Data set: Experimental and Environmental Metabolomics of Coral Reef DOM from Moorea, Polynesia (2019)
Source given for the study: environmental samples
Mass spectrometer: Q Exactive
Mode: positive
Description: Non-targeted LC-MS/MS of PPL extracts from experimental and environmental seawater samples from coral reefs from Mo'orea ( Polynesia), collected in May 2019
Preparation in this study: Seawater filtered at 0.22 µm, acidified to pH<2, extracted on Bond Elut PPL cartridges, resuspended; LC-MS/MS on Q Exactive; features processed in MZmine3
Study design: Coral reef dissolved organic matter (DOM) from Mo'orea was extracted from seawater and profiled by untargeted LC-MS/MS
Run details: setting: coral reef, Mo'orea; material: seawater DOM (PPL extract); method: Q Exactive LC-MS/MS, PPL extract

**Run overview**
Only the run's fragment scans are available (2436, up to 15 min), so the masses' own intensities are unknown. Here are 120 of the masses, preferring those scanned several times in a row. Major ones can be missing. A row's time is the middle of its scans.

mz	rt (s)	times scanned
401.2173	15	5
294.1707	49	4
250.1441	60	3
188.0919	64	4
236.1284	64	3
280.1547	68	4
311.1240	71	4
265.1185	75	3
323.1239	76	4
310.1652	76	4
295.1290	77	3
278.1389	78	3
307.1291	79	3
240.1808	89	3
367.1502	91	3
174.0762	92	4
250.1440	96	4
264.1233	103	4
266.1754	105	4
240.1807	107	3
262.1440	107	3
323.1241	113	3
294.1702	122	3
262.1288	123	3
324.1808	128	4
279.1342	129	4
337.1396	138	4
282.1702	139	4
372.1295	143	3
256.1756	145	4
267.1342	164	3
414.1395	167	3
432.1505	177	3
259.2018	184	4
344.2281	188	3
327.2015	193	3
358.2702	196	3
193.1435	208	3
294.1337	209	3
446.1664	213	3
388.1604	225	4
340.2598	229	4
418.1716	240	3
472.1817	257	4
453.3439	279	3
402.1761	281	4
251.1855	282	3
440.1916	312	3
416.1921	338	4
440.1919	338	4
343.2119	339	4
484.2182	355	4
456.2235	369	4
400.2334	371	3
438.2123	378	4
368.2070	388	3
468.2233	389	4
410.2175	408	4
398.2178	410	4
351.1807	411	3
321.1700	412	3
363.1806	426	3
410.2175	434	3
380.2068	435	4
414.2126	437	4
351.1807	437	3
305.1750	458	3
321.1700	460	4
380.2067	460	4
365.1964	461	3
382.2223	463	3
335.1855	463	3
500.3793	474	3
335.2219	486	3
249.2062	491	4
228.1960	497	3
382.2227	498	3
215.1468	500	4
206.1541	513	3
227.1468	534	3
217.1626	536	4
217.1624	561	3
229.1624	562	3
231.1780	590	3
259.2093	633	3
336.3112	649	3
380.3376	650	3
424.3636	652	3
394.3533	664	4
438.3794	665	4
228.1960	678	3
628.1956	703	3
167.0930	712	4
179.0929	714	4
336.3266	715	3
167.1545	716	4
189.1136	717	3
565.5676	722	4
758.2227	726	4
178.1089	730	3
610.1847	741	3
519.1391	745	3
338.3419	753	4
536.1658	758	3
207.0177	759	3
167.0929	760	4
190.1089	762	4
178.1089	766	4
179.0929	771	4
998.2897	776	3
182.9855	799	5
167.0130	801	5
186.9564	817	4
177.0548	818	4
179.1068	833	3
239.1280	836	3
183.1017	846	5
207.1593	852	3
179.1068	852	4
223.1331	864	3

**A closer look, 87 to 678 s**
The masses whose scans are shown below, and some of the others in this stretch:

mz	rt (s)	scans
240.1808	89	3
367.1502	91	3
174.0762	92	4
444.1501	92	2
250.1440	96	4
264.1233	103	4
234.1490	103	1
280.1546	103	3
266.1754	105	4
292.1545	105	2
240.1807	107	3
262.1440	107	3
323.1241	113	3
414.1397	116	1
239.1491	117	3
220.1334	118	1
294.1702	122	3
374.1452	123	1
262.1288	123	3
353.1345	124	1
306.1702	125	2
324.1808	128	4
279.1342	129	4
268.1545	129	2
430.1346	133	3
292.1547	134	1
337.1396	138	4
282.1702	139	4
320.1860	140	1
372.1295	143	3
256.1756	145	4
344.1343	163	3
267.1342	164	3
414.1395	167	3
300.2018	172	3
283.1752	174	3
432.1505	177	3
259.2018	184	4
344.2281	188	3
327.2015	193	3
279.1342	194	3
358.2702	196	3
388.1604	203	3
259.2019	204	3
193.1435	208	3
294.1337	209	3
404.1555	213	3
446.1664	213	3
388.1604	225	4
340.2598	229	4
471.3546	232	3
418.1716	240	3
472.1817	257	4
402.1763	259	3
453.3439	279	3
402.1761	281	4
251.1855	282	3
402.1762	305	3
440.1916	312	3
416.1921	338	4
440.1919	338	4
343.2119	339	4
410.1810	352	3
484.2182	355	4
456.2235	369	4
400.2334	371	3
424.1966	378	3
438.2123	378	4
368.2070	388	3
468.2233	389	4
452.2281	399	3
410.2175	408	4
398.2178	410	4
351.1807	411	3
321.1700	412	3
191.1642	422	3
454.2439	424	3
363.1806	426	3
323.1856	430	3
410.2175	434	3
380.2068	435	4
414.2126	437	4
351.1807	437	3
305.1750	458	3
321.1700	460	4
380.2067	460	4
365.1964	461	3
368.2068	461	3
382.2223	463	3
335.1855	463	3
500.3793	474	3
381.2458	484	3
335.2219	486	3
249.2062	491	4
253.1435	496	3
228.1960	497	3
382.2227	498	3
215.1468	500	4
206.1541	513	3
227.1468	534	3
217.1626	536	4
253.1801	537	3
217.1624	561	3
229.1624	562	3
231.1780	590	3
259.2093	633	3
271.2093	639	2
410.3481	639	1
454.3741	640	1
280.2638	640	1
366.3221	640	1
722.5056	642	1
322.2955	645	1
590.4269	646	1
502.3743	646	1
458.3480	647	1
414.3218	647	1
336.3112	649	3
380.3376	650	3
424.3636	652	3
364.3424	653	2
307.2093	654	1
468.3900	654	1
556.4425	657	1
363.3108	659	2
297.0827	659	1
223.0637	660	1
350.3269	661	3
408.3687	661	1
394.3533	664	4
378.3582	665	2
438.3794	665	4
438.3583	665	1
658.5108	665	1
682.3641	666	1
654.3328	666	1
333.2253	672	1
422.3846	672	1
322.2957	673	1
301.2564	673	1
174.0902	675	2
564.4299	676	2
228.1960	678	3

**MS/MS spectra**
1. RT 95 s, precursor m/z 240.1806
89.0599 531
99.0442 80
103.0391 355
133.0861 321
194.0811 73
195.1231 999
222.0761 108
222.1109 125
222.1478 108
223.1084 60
Ion C10H26NO5+, likely [M+NH4]+ of C10H22O5; structure open. (p = 0.90).
Possible structures for C10H22O5 [M+NH4]+ (probability): 43% 3,6,9,12-Tetraoxatetradecan-1-ol, CCOCCOCCOCCOCCO; 57% not listed
Peak assignments: 89.0599 C4H9O2+; 99.0442 C5H7O2+; 103.0391 C4H7O3+; 195.1231 C8H19O5+

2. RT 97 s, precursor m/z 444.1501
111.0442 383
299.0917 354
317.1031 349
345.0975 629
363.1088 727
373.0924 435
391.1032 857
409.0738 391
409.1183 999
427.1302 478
The ion is C19H26NO11+. (p = 1.00).
Peak assignments: 111.0442 C6H7O2+; 299.0917 C17H15O5+; 317.1031 C17H17O6+; 345.0975 C18H17O7+; 363.1088 C18H19O8+; 373.0924 C19H17O8+; 391.1032 C19H19O9+

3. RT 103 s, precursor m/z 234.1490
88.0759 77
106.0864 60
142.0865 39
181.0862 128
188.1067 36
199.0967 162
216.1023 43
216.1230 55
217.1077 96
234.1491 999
Tentative composition C14H20NO2+. This scan alone may not settle the call. (p = 0.74).
Peak assignments: 88.0759 C4H10NO+; 106.0864 C4H12NO2+; 142.0865 C7H12NO2+; 188.1067 C12H14NO+; 234.1491 C14H20NO2+ (precursor)

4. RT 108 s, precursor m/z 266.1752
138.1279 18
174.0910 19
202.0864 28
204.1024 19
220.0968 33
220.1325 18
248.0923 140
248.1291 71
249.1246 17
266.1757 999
The ion is C15H24NO3+.

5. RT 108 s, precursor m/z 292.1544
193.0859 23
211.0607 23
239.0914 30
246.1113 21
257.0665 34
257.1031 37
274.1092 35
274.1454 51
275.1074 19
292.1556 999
The ion is C16H22NO4+.

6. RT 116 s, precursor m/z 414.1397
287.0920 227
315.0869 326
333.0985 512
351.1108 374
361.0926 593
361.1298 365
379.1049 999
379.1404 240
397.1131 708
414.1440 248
Ion C18H24NO10+, likely [M+NH4]+ of C18H20O10; structure open. (p = 0.89).
Peak assignments: 287.0920 C16H15O5+; 315.0869 C17H15O6+; 333.0985 C17H17O7+; 361.0926 C18H17O8+; 397.1131 C18H21O10+; 414.1440 C18H24NO10+ (precursor)

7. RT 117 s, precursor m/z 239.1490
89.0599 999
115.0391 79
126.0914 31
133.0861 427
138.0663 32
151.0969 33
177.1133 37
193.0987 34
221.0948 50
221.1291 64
[M+H]+ of C10H22O6, probably pentaethylene glycol, OCCOCCOCCOCCOCCO. (p = 0.83).
Possible structures for C10H22O6 [M+H]+ (probability): 83% pentaethylene glycol, OCCOCCOCCOCCOCCO; 17% not listed
Peak assignments: 89.0599 C4H9O2+ (piece *CCOCCO); 115.0391 C5H7O3+; 133.0861 C6H13O3+ (piece *CCOCCOCCO)

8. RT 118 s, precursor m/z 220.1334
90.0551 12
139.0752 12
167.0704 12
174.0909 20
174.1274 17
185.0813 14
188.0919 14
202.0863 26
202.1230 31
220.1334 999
Ion C13H18NO2+, likely [M+H]+ of C13H17NO2; structure open. (p = 0.88).
Peak assignments: 90.0551 C3H8NO2+; 139.0752 C8H11O2+; 174.0909 C11H12NO+; 174.1274 C12H16N+; 202.1230 C13H16NO+; 220.1334 C13H18NO2+ (precursor)

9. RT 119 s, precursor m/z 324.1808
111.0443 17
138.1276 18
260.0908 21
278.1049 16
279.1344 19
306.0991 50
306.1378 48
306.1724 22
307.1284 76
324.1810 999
Tentative composition C17H26NO5+. This scan alone may not settle the call.

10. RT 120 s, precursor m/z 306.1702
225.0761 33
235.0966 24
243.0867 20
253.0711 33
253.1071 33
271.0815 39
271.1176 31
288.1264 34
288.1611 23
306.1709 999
The ion is C17H24NO4+. This scan alone may not settle the call. (p = 0.95).
Peak assignments: 235.0966 C13H15O4+; 306.1709 C17H24NO4+ (precursor)

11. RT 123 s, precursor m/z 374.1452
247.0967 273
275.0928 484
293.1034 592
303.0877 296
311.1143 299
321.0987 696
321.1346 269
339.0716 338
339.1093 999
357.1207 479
Ion C16H24NO9+, likely [M+NH4]+ of C16H20O9; structure open.

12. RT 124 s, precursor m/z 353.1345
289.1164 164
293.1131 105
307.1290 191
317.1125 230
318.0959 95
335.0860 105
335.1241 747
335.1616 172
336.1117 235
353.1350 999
Tentative composition C16H21N2O7+. (p = 0.60).
Peak assignments: 289.1164 C12H19NO7+•; 293.1131 C14H17N2O5+; 307.1290 C15H19N2O5+; 317.1125 C16H17N2O5+; 335.1241 C16H19N2O6+; 353.1350 C16H21N2O7+ (precursor)

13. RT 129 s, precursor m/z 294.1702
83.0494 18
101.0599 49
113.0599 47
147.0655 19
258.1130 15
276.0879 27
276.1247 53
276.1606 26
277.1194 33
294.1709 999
Tentative composition C16H24NO4+. (p = 0.89).
Peak assignments: 83.0494 C5H7O+; 101.0599 C5H9O2+; 113.0599 C6H9O2+; 147.0655 C6H11O4+; 276.1606 C16H22NO3+; 294.1709 C16H24NO4+ (precursor)

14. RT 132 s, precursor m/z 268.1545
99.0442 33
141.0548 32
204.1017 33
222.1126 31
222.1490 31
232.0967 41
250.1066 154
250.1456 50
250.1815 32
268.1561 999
The ion is C14H22NO4+. (p = 0.94).
Peak assignments: 99.0442 C5H7O2+; 141.0548 C7H9O3+; 204.1017 C12H14NO2+; 222.1126 C12H16NO3+; 222.1490 C13H20NO2+; 268.1561 C14H22NO4+ (precursor)

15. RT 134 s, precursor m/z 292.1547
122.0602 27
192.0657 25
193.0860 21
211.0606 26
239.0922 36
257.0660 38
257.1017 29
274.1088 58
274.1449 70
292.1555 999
Tentative composition C16H22NO4+. (p = 0.81).
Peak assignments: 122.0602 C7H8NO+; 192.0657 C10H10NO3+; 193.0860 C11H13O3+; 274.1449 C16H20NO3+; 292.1555 C16H22NO4+ (precursor)

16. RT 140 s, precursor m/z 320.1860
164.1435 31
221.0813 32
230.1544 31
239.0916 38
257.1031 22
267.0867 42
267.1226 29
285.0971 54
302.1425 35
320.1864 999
Tentative composition C18H26NO4+. This scan alone may not settle the call. (p = 0.75).
Peak assignments: 164.1435 C11H18N+; 221.0813 C12H13O4+; 230.1544 C15H20NO+; 320.1864 C18H26NO4+ (precursor)

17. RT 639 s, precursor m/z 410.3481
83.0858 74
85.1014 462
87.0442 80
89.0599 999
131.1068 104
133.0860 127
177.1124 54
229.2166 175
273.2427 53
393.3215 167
[M+NH4]+ of C21H44O6; a weak lead is 2-[2-[2-[2-(2-undecoxyethoxy)ethoxy]ethoxy]ethoxy]ethanol, CCCCCCCCCCCOCCOCCOCCOCCOCCO or something close to it. (p = 0.51).
Peak assignments: 83.0858 C6H11+; 85.1014 C6H13+; 87.0442 C4H7O2+; 131.1068 C7H15O2+; 393.3215 C21H45O6+

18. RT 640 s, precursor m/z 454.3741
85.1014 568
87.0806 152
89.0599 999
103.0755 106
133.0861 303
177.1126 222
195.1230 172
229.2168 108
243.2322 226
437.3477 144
[M+NH4]+ of C23H48O7; a weak lead is CCCCCCCCCCCOCCOCCOCCOCCOCCOCCO or something close to it. (p = 0.59). Likely class: Organooxygen compounds.
Peak assignments: 85.1014 C6H13+; 87.0806 C5H11O+; 89.0599 C4H9O2+; 103.0755 C5H11O2+; 133.0861 C6H13O3+; 177.1126 C8H17O4+; 195.1230 C8H19O5+; 229.2168 C14H29O2+; 243.2322 C15H31O2+; 437.3477 C23H49O7+

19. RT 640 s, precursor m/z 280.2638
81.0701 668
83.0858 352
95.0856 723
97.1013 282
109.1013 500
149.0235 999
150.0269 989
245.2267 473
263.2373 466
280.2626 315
The ion is C18H34NO+. (p = 0.97).
Peak assignments: 81.0701 C6H9+; 83.0858 C6H11+; 95.0856 C7H11+; 97.1013 C7H13+; 109.1013 C8H13+; 245.2267 C18H29+; 263.2373 C18H31O+; 280.2626 C18H34NO+ (precursor)

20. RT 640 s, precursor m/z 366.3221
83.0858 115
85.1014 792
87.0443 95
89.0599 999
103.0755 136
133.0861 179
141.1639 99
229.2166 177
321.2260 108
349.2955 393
Mass differences fit NH3 to 349.2955. Small ions: 141.1639 C10H21+, 133.0861 C6H13O3+, 103.0755 C5H11O2+, 89.0599 C4H9O2+, 87.0443 C4H7O2+, 85.1014 C6H13+, 83.0858 C6H11+. Possible markers: 133.0861 (polyethylene glycol unit), 89.0599 (polyethylene glycol unit). Formula: undetermined. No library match.

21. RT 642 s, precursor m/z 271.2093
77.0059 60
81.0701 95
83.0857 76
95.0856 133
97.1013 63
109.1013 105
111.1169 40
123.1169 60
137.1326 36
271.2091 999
Ion C16H31OS+, likely [M+H]+ of C16H30OS; structure open. (p = 0.88).
Peak assignments: 77.0059 C2H5OS+; 81.0701 C6H9+; 83.0857 C6H11+; 95.0856 C7H11+; 97.1013 C7H13+; 109.1013 C8H13+; 111.1169 C8H15+; 123.1169 C9H15+; 137.1326 C10H17+; 271.2091 C16H31OS+ (precursor)

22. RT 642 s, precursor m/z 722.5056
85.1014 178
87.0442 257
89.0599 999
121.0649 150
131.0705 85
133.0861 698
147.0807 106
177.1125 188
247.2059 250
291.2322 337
[M+NH4]+ of C37H68O12; a weak lead is CCCCCCCCCc1ccc(OCCOCCOCCOCCOCCOCCOCCOCCOCCOCCOCCO)cc1 or something close to it. (p = 0.52).
Possible structures for C37H68O12 [M+NH4]+ (probability): 37% CCCCCCCCCc1ccc(OCCOCCOCCOCCOCCOCCOCCOCCOCCOCCOCCO)cc1; 11% CCCCCCC(C)(C)c1ccc(OCCOCCOCCOCCOCCOCCOCCOCCOCCOCCOCCO)cc1; 6% CCC(C)CCC(CC)c1ccc(OCCOCCOCCOCCOCCOCCOCCOCCOCCOCCOCCO)cc1; 46% not listed
Peak assignments: 85.1014 C6H13+; 87.0442 C4H7O2+; 89.0599 C4H9O2+; 121.0649 C8H9O+; 131.0705 C6H11O3+; 133.0861 C6H13O3+; 147.0807 C10H11O+; 177.1125 C8H17O4+; 247.2059 C17H27O+; 291.2322 C19H31O2+

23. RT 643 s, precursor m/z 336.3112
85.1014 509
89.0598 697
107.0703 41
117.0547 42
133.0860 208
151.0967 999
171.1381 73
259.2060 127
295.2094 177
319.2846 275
Likely Triethylene Glycol Monododecyl Ether, CCCCCCCCCCCCOCCOCCOCCO or a close isomer (C18H38O4, [M+NH4]+). (p = 0.71).
Peak assignments: 85.1014 C6H13+; 107.0703 C4H11O3+; 117.0547 C5H9O3+; 151.0967 C6H15O4+; 171.1381 C10H19O2+; 319.2846 C18H39O4+

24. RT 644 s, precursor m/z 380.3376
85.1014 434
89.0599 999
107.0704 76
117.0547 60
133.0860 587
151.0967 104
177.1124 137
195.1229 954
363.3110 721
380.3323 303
Likely 3,6,9,12-Tetraoxatetracosan-1-ol, CCCCCCCCCCCCOCCOCCOCCOCCO or a close isomer (C20H42O5, [M+NH4]+). (p = 0.83).
Peak assignments: 85.1014 C6H13+; 107.0704 C4H11O3+; 117.0547 C5H9O3+; 151.0967 C6H15O4+; 195.1229 C8H19O5+; 363.3110 C20H43O5+

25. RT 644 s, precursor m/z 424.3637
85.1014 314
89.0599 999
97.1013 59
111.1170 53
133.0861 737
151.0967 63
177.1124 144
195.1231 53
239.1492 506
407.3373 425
Likely Laureth-5, CCCCCCCCCCCCOCCOCCOCCOCCOCCO or a close isomer (C22H46O6, [M+NH4]+). (p = 0.81).
Peak assignments: 85.1014 C6H13+; 97.1013 C7H13+; 111.1170 C8H15+; 151.0967 C6H15O4+; 195.1231 C8H19O5+; 239.1492 C10H23O6+; 407.3373 C22H47O6+

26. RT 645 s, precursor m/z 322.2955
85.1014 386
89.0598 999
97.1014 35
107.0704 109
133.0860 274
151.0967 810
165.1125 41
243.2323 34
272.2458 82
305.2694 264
[M+NH4]+ of C17H36O4; a weak lead is 2-[2-(2-undecoxyethoxy)ethoxy]ethanol, CCCCCCCCCCCOCCOCCOCCO or something close to it. (p = 0.68). Likely class: Organooxygen compounds.
Peak assignments: 85.1014 C6H13+; 107.0704 C4H11O3+; 151.0967 C6H15O4+; 165.1125 C7H17O4+; 305.2694 C17H37O4+

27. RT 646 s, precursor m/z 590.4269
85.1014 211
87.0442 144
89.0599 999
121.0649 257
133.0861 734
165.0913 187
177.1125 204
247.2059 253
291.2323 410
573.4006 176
[M+NH4]+ of C31H56O9; a weak lead is CCCCCCCCCc1ccc(OCCOCCOCCOCCOCCOCCOCCOCCO)cc1 or something close to it. (p = 0.52).
Possible structures for C31H56O9 [M+NH4]+ (probability): 30% CCCCCCCCCc1ccc(OCCOCCOCCOCCOCCOCCOCCOCCO)cc1; 20% CCCCCCC(C)(C)c1ccc(OCCOCCOCCOCCOCCOCCOCCOCCO)cc1; 50% not listed
Peak assignments: 85.1014 C6H13+; 87.0442 C4H7O2+; 121.0649 C8H9O+; 165.0913 C10H13O2+; 247.2059 C17H27O+; 291.2323 C19H31O2+; 573.4006 C31H57O9+

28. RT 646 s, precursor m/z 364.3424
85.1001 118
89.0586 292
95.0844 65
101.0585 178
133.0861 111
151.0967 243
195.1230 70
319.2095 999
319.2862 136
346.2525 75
Tentative composition C20H46NO4+. This scan alone may not settle the call.

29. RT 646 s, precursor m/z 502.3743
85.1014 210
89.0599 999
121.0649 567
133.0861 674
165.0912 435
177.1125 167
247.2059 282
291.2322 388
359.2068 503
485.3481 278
Ion C27H52NO7+, likely [M+NH4]+ of C27H48O7; structure open. (p = 1.00). Likely class: Benzene and substituted derivatives.
Possible structures for C27H48O7 [M+NH4]+ (probability): 21% CCCCCCC(C)(C)c1ccc(OCCOCCOCCOCCOCCOCCO)cc1; 14% CCCCCCCCCc1ccc(OCCOCCOCCOCCOCCOCCO)cc1; 65% not listed
Peak assignments: 85.1014 C6H13+; 121.0649 C8H9O+; 165.0912 C10H13O2+; 247.2059 C17H27O+; 359.2068 C18H31O7+; 485.3481 C27H49O7+

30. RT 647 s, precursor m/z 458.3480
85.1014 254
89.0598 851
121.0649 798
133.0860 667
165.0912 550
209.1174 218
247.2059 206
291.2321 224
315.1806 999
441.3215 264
Ion C25H48NO6+, likely [M+NH4]+ of C25H44O6; structure open. (p = 1.00).
Possible structures for C25H44O6 [M+NH4]+ (probability): 28% CCCCCCC(C)(C)c1ccc(OCCOCCOCCOCCOCCO)cc1; 14% CCCCCCCCCc1ccc(OCCOCCOCCOCCOCCO)cc1; 58% not listed
Peak assignments: 85.1014 C6H13+; 121.0649 C8H9O+; 165.0912 C10H13O2+; 209.1174 C12H17O3+; 247.2059 C17H27O+; 315.1806 C16H27O6+; 441.3215 C25H45O6+

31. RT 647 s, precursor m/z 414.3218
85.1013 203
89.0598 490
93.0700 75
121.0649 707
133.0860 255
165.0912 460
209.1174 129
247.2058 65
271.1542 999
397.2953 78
Ion C23H44NO5+, likely [M+NH4]+ of C23H40O5; structure open. (p = 1.00).
Peak assignments: 85.1013 C6H13+; 93.0700 C7H9+; 121.0649 C8H9O+; 165.0912 C10H13O2+; 209.1174 C12H17O3+; 271.1542 C14H23O5+; 397.2953 C23H41O5+

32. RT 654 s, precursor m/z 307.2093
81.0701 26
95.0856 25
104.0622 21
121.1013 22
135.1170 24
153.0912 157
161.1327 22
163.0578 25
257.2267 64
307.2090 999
Small ions: 161.1327 C12H17+, 135.1170 C10H15+, 121.1013 C9H13+, 95.0856 C7H11+, 81.0701 C6H9+. Formula: undetermined. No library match.

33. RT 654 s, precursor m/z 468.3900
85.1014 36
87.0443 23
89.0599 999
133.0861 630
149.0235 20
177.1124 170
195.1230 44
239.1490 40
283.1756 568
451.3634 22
Ion C24H54NO7+, likely [M+NH4]+ of C24H50O7; structure open. (p = 0.84). Likely class: Organooxygen compounds.
Possible structures for C24H50O7 [M+NH4]+ (probability): 38% Hexaethylene glycol monododecyl ether, CCCCCCCCCCCCOCCOCCOCCOCCOCCOCCO; 5% CCCCCCCCCCC(C)OCCOCCOCCOCCOCCOCCO (in silico); 57% not listed
Peak assignments: 195.1230 C8H19O5+; 239.1490 C10H23O6+; 283.1756 C12H27O7+

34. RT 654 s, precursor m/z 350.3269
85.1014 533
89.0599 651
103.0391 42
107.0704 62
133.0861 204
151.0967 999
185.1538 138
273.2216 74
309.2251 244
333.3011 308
[M+NH4]+ of C19H40O4; a weak lead is 2-[2-(2-tridecoxyethoxy)ethoxy]ethanol, CCCCCCCCCCCCCOCCOCCOCCO or something close to it. (p = 0.56). Likely class: Organooxygen compounds.
Peak assignments: 85.1014 C6H13+; 103.0391 C4H7O3+; 107.0704 C4H11O3+; 151.0967 C6H15O4+; 185.1538 C11H21O2+; 333.3011 C19H41O4+

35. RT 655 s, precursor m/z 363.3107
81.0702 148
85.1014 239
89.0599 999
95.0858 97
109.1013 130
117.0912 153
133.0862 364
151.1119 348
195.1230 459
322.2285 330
[M+H]+ of C20H42O5; a weak lead is 3,6,9,12-Tetraoxatetracosan-1-ol, CCCCCCCCCCCCOCCOCCOCCOCCO or something close to it. (p = 0.56). Likely class: Organooxygen compounds.
Possible structures for C20H42O5 [M+H]+ (probability): 29% 3,6,9,12-Tetraoxatetracosan-1-ol, CCCCCCCCCCCCOCCOCCOCCOCCO; 3% 2-[2-[2-[2-(3-methylundecoxy)ethoxy]ethoxy]ethoxy]ethanol, CCCCCCCCC(C)CCOCCOCCOCCOCCO; 68% not listed
Peak assignments: 81.0702 C6H9+; 85.1014 C6H13+; 95.0858 C7H11+; 109.1013 C8H13+; 117.0912 C6H13O2+; 151.1119 C10H15O+; 195.1230 C8H19O5+

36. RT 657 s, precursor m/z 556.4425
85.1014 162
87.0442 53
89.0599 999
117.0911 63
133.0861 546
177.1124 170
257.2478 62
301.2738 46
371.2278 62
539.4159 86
[M+NH4]+ of C28H58O9; a weak lead is Octaethylene glycol monododecyl ether, CCCCCCCCCCCCOCCOCCOCCOCCOCCOCCOCCOCCO or something close to it. (p = 0.58). Likely class: Organooxygen compounds.
Peak assignments: 85.1014 C6H13+; 87.0442 C4H7O2+; 89.0599 C4H9O2+; 117.0911 C6H13O2+; 133.0861 C6H13O3+; 177.1124 C8H17O4+; 257.2478 C16H33O2+; 301.2738 C18H37O3+; 371.2278 C16H35O9+; 539.4159 C28H59O9+

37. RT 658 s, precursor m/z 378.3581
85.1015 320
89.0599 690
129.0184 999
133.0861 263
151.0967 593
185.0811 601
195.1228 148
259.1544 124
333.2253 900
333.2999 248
Tentative composition C21H48NO4+.

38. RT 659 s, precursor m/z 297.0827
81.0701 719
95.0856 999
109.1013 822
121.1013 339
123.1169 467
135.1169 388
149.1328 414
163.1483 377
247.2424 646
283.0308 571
Reads as metal adduct ion. This scan alone may not settle the call. (p = 0.78)

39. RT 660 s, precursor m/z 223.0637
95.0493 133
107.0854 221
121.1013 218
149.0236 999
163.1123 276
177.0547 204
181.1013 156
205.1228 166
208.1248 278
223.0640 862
Small ions: 107.0854 C8H11+, 95.0493 C6H7O+. Formula: undetermined. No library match.

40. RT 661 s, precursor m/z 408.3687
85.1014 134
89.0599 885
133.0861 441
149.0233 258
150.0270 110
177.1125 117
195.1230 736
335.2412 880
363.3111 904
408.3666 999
[M+NH4]+ of C22H46O5; a weak lead is 2-[2-[2-(2-tetradecoxyethoxy)ethoxy]ethoxy]ethanol, CCCCCCCCCCCCCCOCCOCCOCCOCCO or something close to it. (p = 0.51).
Possible structures for C22H46O5 [M+NH4]+ (probability): 30% 2-[2-[2-(2-tetradecoxyethoxy)ethoxy]ethoxy]ethanol, CCCCCCCCCCCCCCOCCOCCOCCOCCO; 70% not listed
Peak assignments: 85.1014 C6H13+; 195.1230 C8H19O5+; 363.3111 C20H43O5+; 408.3666 C22H50NO5+ (precursor)

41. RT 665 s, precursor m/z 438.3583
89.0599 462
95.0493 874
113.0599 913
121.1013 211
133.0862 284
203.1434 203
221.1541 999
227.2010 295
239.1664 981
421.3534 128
Tentative composition C26H48NO4+. (p = 0.66).
Peak assignments: 95.0493 C6H7O+; 113.0599 C6H9O2+; 121.1013 C9H13+; 203.1434 C14H19O+; 221.1541 C14H21O2+; 227.2010 C14H27O2+; 239.1664 C17H21N+•

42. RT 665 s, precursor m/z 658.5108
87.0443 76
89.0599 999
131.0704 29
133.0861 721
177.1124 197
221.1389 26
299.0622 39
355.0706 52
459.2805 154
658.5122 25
Ion C33H72NO11+, likely [M+NH4]+ of C33H68O11; structure open. (p = 0.78).
Possible structures for C33H68O11 [M+NH4]+ (probability): 23% C13-Alcohol-10-ethoxylate, CCCCCCCCCCCCCOCCOCCOCCOCCOCCOCCOCCOCCOCCOCCO; 20% CCCCCCCCCCCC(C)OCCOCCOCCOCCOCCOCCOCCOCCOCCOCCO; 5% CC(C)CCCCCCCCCCOCCOCCOCCOCCOCCOCCOCCOCCOCCOCCO; 52% not listed
Peak assignments: 87.0443 C4H7O2+; 89.0599 C4H9O2+; 133.0861 C6H13O3+; 177.1124 C8H17O4+; 459.2805 C20H43O11+; 658.5122 C33H72NO11+ (precursor)

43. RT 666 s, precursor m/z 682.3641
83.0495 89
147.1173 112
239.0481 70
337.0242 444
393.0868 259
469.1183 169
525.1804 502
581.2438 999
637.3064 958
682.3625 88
Mass differences fit C2H7N to 637.3064. Small ions: 147.1173 C11H15+, 83.0495 C5H7O+. Candidate ion formulas, none certain: C44H48N3O4+ 0.10. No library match.

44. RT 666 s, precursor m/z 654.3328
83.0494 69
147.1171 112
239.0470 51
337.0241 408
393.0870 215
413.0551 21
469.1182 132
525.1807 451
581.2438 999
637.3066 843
[M+NH4]+ of C33H50O8P2; best candidate, uncertain: CC(C)(C)c1ccc(OP2(=O)OCC3(CO2)COP(=O)(Oc2ccc(C(C)(C)C)cc2C(C)(C)C)OC3)c(C(C)(C)C)c1. (p = 0.66).
Possible structures for C33H50O8P2 [M+NH4]+ (probability): 66% CC(C)(C)c1ccc(OP2(=O)OCC3(CO2)COP(=O)(Oc2ccc(C(C)(C)C)cc2C(C)(C)C)OC3)c(C(C)(C)C)c1; 34% not listed
Peak assignments: 83.0494 C5H7O+; 147.1171 C11H15+; 239.0470 C11H12O4P+; 337.0241 C11H15O8P2+; 393.0870 C15H23O8P2+; 469.1182 C21H27O8P2+; 525.1807 C25H35O8P2+; 581.2438 C29H43O8P2+; 637.3066 C33H51O8P2+

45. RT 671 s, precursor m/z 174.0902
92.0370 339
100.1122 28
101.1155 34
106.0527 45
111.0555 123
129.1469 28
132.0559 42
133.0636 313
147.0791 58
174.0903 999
Mass differences fit HCN to 147.0791. Small ions: 132.0559 C7H6N3+, 100.1122 C6H14N+. Formula: undetermined. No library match.

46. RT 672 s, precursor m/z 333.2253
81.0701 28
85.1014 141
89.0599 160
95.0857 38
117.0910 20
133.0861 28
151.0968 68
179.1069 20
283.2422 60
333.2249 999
Small ions: 151.0968 C6H15O4+, 133.0861 C6H13O3+, 117.0910 C6H13O2+, 95.0857 C7H11+, 89.0599 C4H9O2+, 85.1014 C6H13+, 81.0701 C6H9+. Possible markers: 133.0861 (polyethylene glycol unit), 89.0599 (polyethylene glycol unit). Formula: undetermined. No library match.

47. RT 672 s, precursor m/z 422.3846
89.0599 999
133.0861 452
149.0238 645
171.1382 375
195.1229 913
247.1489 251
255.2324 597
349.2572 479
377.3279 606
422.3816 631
Mass differences fit C2H7N to 377.3279. Small ions: 171.1382 C10H19O2+, 133.0861 C6H13O3+, 89.0599 C4H9O2+. Possible markers: 133.0861 (polyethylene glycol unit), 89.0599 (polyethylene glycol unit). Formula: undetermined. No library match.

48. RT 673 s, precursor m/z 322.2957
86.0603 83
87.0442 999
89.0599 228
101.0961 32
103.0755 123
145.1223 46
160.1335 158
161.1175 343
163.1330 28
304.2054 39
Ion C17H40NO4+, likely [M+NH4]+ of C17H36O4; structure open. This scan alone may not settle the call. (p = 0.84).
Peak assignments: 87.0442 C4H7O2+; 103.0755 C5H11O2+; 145.1223 C8H17O2+; 160.1335 C8H18NO2+; 161.1175 C8H17O3+

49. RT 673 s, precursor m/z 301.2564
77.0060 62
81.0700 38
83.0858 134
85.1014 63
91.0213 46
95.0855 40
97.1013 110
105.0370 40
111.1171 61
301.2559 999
Ion C18H37OS+, likely [M+H]+ of C18H36OS; structure open. (p = 0.75).
Peak assignments: 77.0060 C2H5OS+; 81.0700 C6H9+; 83.0858 C6H11+; 85.1014 C6H13+; 91.0213 C3H7OS+; 95.0855 C7H11+; 97.1013 C7H13+; 105.0370 C4H9OS+; 111.1171 C8H15+; 301.2559 C18H37OS+ (precursor)

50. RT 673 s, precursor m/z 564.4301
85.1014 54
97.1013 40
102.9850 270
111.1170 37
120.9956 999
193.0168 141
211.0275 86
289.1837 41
Ion C30H62NO6S+, likely [M+NH4]+ of C30H58O6S; structure open. (p = 0.83).
Possible structures for C30H58O6S [M+NH4]+ (probability): 46% Propanoic acid, 3,3'-sulfonylbis-, didodecyl ester, CCCCCCCCCCCCOC(=O)CCS(=O)(=O)CCC(=O)OCCCCCCCCCCCC; 54% not listed
Peak assignments: 85.1014 C6H13+; 97.1013 C7H13+; 102.9850 C3H3O2S+; 120.9956 C3H5O3S+; 193.0168 C6H9O5S+; 211.0275 C6H11O6S+; 289.1837 C15H29O3S+

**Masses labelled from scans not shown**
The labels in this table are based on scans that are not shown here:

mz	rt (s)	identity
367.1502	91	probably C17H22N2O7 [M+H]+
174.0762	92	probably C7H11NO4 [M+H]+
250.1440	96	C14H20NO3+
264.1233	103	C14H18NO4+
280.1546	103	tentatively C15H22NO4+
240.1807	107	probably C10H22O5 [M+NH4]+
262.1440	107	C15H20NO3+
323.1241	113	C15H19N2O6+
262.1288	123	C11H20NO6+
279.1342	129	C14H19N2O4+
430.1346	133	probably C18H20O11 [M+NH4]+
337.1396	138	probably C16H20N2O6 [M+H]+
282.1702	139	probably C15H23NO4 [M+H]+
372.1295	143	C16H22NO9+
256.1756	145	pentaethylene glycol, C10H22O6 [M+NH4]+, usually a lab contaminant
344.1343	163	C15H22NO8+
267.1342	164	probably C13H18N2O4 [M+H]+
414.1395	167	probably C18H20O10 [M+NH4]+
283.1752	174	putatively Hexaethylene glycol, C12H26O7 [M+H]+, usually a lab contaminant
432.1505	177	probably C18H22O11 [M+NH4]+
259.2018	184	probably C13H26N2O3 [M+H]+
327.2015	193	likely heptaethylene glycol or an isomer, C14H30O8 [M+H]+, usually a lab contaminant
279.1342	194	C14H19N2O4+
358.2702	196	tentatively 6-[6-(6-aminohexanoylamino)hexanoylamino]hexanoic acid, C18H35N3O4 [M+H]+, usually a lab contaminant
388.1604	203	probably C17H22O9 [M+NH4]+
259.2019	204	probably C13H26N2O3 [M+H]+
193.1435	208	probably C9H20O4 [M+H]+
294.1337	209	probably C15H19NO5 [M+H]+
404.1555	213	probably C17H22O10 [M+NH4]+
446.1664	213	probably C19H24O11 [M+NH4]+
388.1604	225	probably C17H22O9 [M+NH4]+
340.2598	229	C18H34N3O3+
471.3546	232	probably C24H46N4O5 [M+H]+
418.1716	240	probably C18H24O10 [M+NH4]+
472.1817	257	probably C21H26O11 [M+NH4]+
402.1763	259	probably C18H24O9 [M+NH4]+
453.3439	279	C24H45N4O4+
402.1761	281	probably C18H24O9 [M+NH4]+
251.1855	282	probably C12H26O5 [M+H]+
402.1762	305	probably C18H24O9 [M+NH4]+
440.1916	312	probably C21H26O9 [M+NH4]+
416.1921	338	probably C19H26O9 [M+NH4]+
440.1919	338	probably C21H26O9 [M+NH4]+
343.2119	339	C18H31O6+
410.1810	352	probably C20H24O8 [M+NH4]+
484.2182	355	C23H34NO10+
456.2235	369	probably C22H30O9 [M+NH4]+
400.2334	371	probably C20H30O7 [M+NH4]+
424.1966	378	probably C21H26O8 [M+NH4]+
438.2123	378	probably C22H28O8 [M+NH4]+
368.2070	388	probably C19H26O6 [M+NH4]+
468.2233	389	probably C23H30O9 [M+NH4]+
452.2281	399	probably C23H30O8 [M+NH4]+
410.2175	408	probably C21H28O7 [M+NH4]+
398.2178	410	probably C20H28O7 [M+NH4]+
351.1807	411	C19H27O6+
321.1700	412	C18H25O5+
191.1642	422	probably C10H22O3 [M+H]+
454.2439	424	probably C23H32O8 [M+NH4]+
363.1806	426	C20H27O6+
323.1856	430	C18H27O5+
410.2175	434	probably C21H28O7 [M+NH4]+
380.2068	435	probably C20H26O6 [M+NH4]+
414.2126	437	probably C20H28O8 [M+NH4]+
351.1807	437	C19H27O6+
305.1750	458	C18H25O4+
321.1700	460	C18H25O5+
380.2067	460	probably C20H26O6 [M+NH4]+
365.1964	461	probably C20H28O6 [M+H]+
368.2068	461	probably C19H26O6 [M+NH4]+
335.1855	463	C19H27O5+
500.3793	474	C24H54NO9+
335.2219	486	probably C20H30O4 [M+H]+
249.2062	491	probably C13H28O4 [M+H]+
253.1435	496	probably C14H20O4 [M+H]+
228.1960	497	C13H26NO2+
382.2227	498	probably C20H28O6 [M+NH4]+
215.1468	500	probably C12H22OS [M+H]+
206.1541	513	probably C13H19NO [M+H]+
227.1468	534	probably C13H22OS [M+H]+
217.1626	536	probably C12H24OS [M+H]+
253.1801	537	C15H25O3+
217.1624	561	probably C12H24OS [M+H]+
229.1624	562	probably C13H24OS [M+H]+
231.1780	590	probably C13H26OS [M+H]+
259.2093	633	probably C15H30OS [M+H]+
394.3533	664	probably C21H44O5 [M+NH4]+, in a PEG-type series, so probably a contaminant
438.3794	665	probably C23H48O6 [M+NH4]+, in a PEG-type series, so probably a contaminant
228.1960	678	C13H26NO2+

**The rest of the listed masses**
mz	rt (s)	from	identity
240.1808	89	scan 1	probably C10H22O5 [M+NH4]+
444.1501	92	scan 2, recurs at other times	C19H26NO11+ (perhaps background, or a peak's tail)
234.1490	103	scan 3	tentatively C14H20NO2+
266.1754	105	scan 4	probably C15H24NO3+
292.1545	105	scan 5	probably C16H22NO4+
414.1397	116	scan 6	probably C18H20O10 [M+NH4]+
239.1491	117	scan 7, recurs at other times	likely pentaethylene glycol, C10H22O6 [M+H]+, usually a lab contaminant (perhaps background, or a peak's tail)
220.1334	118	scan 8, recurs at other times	probably C13H17NO2 [M+H]+ (perhaps background, or a peak's tail)
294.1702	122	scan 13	tentatively C16H24NO4+
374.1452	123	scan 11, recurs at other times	probably C16H20O9 [M+NH4]+ (perhaps background, or a peak's tail)
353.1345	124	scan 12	tentatively C16H21N2O7+
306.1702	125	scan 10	probably C17H24NO4+
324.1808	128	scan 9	tentatively C17H26NO5+
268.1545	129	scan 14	C14H22NO4+
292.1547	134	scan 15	tentatively C16H22NO4+
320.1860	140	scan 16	tentatively C18H26NO4+
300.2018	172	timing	probably [M+NH4]+ of the molecule that gives 283.1752 (putatively Hexaethylene glycol), usually a lab contaminant
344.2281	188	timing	probably [M+NH4]+ of the molecule that gives 327.2015 (likely heptaethylene glycol or an isomer), usually a lab contaminant
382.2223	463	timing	probably [M+NH4]+ of the molecule that gives 365.1964 (C20H28O6)
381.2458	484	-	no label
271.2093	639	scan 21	probably C16H30OS [M+H]+
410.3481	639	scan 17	tentatively 2-[2-[2-[2-(2-undecoxyethoxy)ethoxy]ethoxy]ethoxy]ethanol or an isomer, C21H44O6 [M+NH4]+, usually a lab contaminant
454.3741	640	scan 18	tentatively CCCCCCCCCCCOCCOCCOCCOCCOCCOCCO or an isomer, C23H48O7 [M+NH4]+, usually a lab contaminant
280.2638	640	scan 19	C18H34NO+
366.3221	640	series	probably a PEG-type polymer or detergent, in a series with steps of C2H4O
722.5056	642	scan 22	tentatively CCCCCCCCCc1ccc(OCCOCCOCCOCCOCCOCCOCCOCCOCCOCCOCCO)cc1 or an isomer, C37H68O12 [M+NH4]+, usually a lab contaminant
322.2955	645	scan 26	tentatively 2-[2-(2-undecoxyethoxy)ethoxy]ethanol or an isomer, C17H36O4 [M+NH4]+, usually a lab contaminant
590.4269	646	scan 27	tentatively CCCCCCCCCc1ccc(OCCOCCOCCOCCOCCOCCOCCOCCO)cc1 or an isomer, C31H56O9 [M+NH4]+, usually a lab contaminant
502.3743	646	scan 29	probably C27H48O7 [M+NH4]+
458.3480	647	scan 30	probably C25H44O6 [M+NH4]+
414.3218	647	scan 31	probably C23H40O5 [M+NH4]+
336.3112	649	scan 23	likely Triethylene Glycol Monododecyl Ether or an isomer, C18H38O4 [M+NH4]+, usually a lab contaminant
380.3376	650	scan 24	likely 3,6,9,12-Tetraoxatetracosan-1-ol or an isomer, C20H42O5 [M+NH4]+, usually a lab contaminant
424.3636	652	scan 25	likely Laureth-5 or an isomer, C22H46O6 [M+NH4]+, usually a lab contaminant
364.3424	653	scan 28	tentatively C20H46NO4+, in a PEG-type series, so probably a contaminant
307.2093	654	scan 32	no label
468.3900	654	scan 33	probably C24H50O7 [M+NH4]+, in a PEG-type series, so probably a contaminant
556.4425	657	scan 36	tentatively Octaethylene glycol monododecyl ether or an isomer, C28H58O9 [M+NH4]+, usually a lab contaminant
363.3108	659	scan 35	tentatively 3,6,9,12-Tetraoxatetracosan-1-ol or an isomer, C20H42O5 [M+H]+, usually a lab contaminant
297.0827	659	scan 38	probably a metal adduct ion
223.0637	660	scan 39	no label
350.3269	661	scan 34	tentatively 2-[2-(2-tridecoxyethoxy)ethoxy]ethanol or an isomer, C19H40O4 [M+NH4]+, usually a lab contaminant
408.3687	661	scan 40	tentatively 2-[2-[2-(2-tetradecoxyethoxy)ethoxy]ethoxy]ethanol or an isomer, C22H46O5 [M+NH4]+, usually a lab contaminant
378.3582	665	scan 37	tentatively C21H48NO4+, in a PEG-type series, so probably a contaminant
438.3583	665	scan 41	tentatively C26H48NO4+
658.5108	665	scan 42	probably C33H68O11 [M+NH4]+
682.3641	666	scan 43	no label
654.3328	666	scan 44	tentatively CC(C)(C)c1ccc(OP2(=O)OCC3(CO2)COP(=O)(Oc2ccc(C(C)(C)C)cc2C(C)(C)C)OC3)c(C(C)(C)C)c1, C33H50O8P2 [M+NH4]+, usually a lab contaminant
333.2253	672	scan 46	no label
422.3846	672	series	probably a PEG-type polymer or detergent, in a series with steps of C2H4O
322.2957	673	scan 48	probably C17H36O4 [M+NH4]+
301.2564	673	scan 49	probably C18H36OS [M+H]+
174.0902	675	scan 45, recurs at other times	no label (perhaps background, or a peak's tail)
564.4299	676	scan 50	probably C30H58O6S [M+NH4]+

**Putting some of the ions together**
- At 174 s, 2 masses probably come from one molecule, putatively Hexaethylene glycol (C12H26O7), usually a lab contaminant: 283.1752 [M+H]+ and 300.2018 [M+NH4]+.
- At 193 s, 2 masses probably come from one molecule, likely heptaethylene glycol or an isomer (C14H30O8), usually a lab contaminant: 327.2015 [M+H]+ and 344.2281 [M+NH4]+.
- At 461 s, 2 masses probably come from one molecule, C20H28O6: 365.1964 [M+H]+ and 382.2223 [M+NH4]+.